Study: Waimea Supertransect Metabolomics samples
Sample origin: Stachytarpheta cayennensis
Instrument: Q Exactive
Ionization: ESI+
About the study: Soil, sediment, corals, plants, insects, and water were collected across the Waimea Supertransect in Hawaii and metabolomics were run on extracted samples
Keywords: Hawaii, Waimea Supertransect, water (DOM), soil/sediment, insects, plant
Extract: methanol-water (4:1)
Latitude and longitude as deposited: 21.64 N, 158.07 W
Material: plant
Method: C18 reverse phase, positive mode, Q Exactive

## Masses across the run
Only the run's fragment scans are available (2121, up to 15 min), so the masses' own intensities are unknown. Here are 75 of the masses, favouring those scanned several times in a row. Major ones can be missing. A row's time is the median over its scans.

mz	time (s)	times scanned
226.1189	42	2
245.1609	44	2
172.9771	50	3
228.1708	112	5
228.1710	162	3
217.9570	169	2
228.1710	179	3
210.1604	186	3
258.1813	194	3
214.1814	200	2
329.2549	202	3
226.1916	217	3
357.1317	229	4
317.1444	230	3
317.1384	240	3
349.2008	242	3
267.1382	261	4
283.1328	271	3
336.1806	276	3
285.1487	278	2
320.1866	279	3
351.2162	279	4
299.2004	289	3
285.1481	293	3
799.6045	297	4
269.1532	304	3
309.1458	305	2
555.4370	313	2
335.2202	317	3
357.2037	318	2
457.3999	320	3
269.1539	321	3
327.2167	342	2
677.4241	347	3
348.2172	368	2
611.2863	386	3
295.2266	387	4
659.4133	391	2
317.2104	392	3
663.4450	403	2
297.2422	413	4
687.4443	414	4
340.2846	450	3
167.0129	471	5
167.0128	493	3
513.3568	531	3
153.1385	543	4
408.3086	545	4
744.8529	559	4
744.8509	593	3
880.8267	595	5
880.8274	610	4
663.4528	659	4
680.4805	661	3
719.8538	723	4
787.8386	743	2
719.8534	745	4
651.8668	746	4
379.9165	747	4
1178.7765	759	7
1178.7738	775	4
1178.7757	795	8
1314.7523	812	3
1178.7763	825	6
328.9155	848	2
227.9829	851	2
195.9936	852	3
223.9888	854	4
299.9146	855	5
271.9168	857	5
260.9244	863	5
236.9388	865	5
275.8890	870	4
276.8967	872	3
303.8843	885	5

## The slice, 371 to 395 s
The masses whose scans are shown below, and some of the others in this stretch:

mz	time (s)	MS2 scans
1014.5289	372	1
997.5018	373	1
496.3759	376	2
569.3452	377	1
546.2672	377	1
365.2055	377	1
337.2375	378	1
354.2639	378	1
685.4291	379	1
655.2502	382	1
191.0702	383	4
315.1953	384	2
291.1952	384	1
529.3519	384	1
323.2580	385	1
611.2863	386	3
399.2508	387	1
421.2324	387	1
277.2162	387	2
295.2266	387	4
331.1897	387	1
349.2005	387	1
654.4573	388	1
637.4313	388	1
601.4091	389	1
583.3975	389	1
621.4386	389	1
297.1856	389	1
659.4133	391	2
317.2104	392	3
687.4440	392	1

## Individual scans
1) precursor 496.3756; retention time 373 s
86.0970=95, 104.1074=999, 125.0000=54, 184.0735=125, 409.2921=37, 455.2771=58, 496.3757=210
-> Assigned product ions: 184.0735 C5H15NO4P+, 104.1074 C5H14NO+, 86.0970 C5H12N+. Probably LPC O-17:0, C25H54NO6P, as [M+H]+. Confidence 0.80.

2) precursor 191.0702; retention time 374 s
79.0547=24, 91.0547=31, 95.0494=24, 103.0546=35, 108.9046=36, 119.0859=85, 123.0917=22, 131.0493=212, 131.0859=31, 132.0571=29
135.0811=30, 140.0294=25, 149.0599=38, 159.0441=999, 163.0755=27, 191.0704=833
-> Fragment formulas: 159.0441 C10H7O2+, 131.0493 C9H7O+, 119.0859 C9H11+. The ion is C11H11O3+. Confidence 1.00.

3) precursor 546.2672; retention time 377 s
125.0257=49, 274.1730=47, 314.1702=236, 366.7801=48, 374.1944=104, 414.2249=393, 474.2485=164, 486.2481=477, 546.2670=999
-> Tentatively CC(=O)OC(C)C=CC(=O)NC1CC(C)C(CC=C(C)C=CC2OC(C)(O)C(O)C3(CO3)C2O)OC1C or a related isomer (C27H41NO9, [M+Na]+). Confidence 0.67. Likely class: Fatty Acyls.

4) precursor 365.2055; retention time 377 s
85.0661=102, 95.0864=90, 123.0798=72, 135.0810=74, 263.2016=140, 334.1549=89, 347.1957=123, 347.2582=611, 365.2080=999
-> Mass differences fit H2O to 347.1957. By mass alone: 135.0810 C9H11O+, 95.0864 C7H11+.

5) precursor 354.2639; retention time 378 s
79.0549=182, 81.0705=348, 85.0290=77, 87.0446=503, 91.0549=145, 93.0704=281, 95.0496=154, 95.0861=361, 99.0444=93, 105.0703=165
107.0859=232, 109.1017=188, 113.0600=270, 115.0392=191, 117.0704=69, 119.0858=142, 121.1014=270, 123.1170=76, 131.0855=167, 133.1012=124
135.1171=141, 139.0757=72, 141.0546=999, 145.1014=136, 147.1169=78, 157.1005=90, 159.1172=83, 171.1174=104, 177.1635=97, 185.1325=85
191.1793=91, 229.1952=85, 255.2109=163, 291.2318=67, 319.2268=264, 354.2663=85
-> Ion C20H36NO4+, likely [M+NH4]+ of C20H32O4; structure open. Confidence 0.89.

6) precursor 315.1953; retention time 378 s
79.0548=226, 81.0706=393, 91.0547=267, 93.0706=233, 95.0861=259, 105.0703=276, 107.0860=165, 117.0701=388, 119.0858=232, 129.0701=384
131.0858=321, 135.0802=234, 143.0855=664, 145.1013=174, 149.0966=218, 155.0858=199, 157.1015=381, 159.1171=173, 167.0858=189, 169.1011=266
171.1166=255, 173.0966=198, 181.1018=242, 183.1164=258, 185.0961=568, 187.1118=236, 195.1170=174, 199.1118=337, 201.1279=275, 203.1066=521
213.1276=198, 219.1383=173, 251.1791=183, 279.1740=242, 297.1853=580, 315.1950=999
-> Fragment formulas: 297.1853 C20H25O2+, 203.1066 C13H15O2+, 185.0961 C13H13O+, 143.0855 C11H11+. The ion is C20H27O3+. Confidence 1.00.

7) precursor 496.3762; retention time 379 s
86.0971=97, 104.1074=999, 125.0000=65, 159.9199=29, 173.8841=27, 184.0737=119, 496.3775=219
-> Fragment formulas: 184.0737 C5H15NO4P+, 104.1074 C5H14NO+, 86.0971 C5H12N+. Probably LPC O-17:0, C25H54NO6P, as [M+H]+. Confidence 0.80.

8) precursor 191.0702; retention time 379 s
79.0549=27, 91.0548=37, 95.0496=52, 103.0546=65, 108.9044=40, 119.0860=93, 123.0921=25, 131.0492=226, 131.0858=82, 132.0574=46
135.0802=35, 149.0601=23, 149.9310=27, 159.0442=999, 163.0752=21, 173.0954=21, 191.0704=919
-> Fragments: 159.0442 C10H7O2+, 131.0492 C9H7O+, 119.0860 C9H11+. The ion is C11H11O3+. Confidence 1.00.

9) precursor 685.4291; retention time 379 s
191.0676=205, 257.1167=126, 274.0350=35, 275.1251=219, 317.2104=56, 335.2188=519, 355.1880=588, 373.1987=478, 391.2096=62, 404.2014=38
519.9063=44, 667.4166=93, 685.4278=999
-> Assigned ions: 373.1987 C20H30NaO5+, 355.1880 C20H28NaO4+, 335.2188 C18H32NaO4+, 275.1251 C14H20NaO4+. Ion formula probably C38H62NaO9+. Confidence 0.62.

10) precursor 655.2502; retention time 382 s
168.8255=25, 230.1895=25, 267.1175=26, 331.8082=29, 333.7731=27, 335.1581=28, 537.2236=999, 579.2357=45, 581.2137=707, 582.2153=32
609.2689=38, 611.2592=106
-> Candidate ion formulas, none certain: C33H39N2O12+, score 0.14.

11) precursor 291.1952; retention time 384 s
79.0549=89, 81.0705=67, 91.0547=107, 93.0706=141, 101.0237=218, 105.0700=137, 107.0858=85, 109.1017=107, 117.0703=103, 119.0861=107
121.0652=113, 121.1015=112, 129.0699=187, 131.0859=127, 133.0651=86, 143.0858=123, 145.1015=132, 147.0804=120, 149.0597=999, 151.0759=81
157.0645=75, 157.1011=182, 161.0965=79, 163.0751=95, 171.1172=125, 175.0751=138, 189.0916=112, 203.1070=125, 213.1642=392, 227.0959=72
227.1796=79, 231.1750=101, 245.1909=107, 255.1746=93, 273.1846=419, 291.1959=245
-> Peaks explained: 273.1846 C18H25O2+, 213.1642 C16H21+, 149.0597 C9H9O2+, 101.0237 C4H5O3+. The ion is C18H27O3+. Confidence 1.00.

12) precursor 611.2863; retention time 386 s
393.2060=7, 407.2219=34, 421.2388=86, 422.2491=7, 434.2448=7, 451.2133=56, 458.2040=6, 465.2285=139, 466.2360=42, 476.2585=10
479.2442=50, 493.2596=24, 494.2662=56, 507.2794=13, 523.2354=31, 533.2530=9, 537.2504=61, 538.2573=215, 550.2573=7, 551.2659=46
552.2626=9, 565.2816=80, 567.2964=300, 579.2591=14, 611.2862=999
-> Ion C35H39N4O6+, likely [M+H]+ of C35H38N4O6; structure open. Confidence 0.97. Likely class: Tetrapyrroles and derivatives.
Candidates for C35H38N4O6 [M+H]+, with the chance of each:
- CCC1=C(C)C2=NC1=CC1=NC(=C(CC(=O)OC)C3=NC(=CC4=NC(=C2)C(CC)=C4C)C(C)C3CCC(=O)O)C(C(=O)O)=C1C (in silico) 6%
- CCC1c2cc3[nH]c4c(c3C)C(=O)C(C(=O)O)c4c3nc(cc4[nH]c(cc(n2)C1C)c(C(C)=O)c4C)C(C)C3CCC(=O)OC 6%
- none of these 88%

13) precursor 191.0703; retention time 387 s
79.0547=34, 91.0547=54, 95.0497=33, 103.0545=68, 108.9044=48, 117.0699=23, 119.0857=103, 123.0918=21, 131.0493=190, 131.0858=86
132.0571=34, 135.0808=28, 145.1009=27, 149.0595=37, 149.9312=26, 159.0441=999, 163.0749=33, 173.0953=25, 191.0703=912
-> Peaks explained: 159.0441 C10H7O2+, 131.0493 C9H7O+, 119.0857 C9H11+. The ion is C11H11O3+. Confidence 1.00.

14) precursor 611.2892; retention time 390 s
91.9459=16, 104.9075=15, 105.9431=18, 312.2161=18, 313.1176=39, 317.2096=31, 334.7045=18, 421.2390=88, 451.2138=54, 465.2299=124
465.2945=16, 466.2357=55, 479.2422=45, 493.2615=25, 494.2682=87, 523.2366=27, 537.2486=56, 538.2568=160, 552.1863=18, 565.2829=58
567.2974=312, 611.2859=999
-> Assigned product ions: 567.2974 C34H39N4O4+, 565.2829 C34H37N4O4+, 537.2486 C32H33N4O4+, 523.2366 C31H31N4O4+. Ion C35H39N4O6+, likely [M+H]+ of C35H38N4O6; structure open. Confidence 0.95. Likely class: Tetrapyrroles and derivatives.
Candidates for C35H38N4O6 [M+H]+, with the chance of each:
- CCC1=C(C)C2=NC1=CC1=NC(=C(CC(=O)OC)C3=NC(=CC4=NC(=C2)C(CC)=C4C)C(C)C3CCC(=O)O)C(C(=O)O)=C1C (in silico) 6%
- CCC1c2cc3[nH]c4c(c3C)C(=O)C(C(=O)O)c4c3nc(cc4[nH]c(cc(n2)C1C)c(C(C)=O)c4C)C(C)C3CCC(=O)OC 6%
- none of these 88%

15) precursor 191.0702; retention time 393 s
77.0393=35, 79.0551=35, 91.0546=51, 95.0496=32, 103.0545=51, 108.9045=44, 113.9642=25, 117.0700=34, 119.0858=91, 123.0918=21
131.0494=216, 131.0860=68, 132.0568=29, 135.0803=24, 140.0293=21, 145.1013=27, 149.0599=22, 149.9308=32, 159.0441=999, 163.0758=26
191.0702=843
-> The ion is C11H11O3+. Confidence 1.00.

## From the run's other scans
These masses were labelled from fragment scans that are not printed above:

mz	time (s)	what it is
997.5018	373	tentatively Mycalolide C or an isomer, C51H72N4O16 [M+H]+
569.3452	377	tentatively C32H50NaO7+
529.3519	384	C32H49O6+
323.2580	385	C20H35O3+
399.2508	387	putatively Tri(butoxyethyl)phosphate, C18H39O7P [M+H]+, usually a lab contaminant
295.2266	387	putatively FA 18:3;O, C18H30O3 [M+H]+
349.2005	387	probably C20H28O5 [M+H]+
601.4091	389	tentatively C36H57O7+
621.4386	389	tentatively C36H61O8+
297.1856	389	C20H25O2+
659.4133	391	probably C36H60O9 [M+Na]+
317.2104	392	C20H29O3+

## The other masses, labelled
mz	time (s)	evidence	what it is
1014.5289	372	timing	probably [M+NH4]+ of the molecule that gives 997.5018 (tentatively Mycalolide C or an isomer)
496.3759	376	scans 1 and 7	likely LPC O-17:0, C25H54NO6P [M+H]+
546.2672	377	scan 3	tentatively CC(=O)OC(C)C=CC(=O)NC1CC(C)C(CC=C(C)C=CC2OC(C)(O)C(O)C3(CO3)C2O)OC1C or an isomer, C27H41NO9 [M+Na]+
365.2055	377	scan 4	no label
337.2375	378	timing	probably [M+H]+ of the molecule that gives 354.2639 (C20H32O4)
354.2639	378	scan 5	probably C20H32O4 [M+NH4]+
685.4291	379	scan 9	tentatively C38H62NaO9+
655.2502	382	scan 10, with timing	probably [M+2Na-H]+ of the molecule that gives 611.2863 (C35H38N4O6)
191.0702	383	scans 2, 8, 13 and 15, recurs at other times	C11H11O3+ (perhaps background, or a peak's tail)
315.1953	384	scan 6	C20H27O3+
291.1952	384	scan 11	C18H27O3+
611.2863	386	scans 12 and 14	probably C35H38N4O6 [M+H]+
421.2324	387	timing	probably [M+Na]+ of the molecule that gives 399.2508 (putatively Tri(butoxyethyl)phosphate), usually a lab contaminant
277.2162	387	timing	probably [M+H-H2O]+ of the molecule that gives 295.2266 (putatively FA 18:3;O)
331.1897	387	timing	probably [M+H-H2O]+ of the molecule that gives 349.2005 (C20H28O5)
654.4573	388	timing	probably [M+NH4]+ of the molecule that gives 659.4133 (C36H60O9)
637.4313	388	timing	probably [M+H]+ of the molecule that gives 659.4133 (C36H60O9)
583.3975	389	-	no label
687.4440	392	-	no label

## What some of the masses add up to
- At 373 s, 2 masses probably come from one molecule, tentatively Mycalolide C or an isomer (C51H72N4O16): 997.5018 [M+H]+ and 1014.5289 [M+NH4]+.
- At 378 s, 2 masses probably come from one molecule, C20H32O4: 354.2639 [M+NH4]+ and 337.2375 [M+H]+.
- At 386 s, 2 masses probably come from one molecule, C35H38N4O6: 611.2863 [M+H]+ and 655.2502 [M+2Na-H]+.
- At 387 s, 2 masses probably come from one molecule, putatively Tri(butoxyethyl)phosphate (C18H39O7P), usually a lab contaminant: 399.2508 [M+H]+ and 421.2324 [M+Na]+.
- At 387 s, 2 masses probably come from one molecule, putatively FA 18:3;O (C18H30O3): 295.2266 [M+H]+ and 277.2162 [M+H-H2O]+.
- At 387 s, 2 masses probably come from one molecule, C20H28O5: 349.2005 [M+H]+ and 331.1897 [M+H-H2O]+.
- At 391 s, 3 masses probably come from one molecule, C36H60O9: 659.4133 [M+Na]+, 637.4313 [M+H]+ and 654.4573 [M+NH4]+.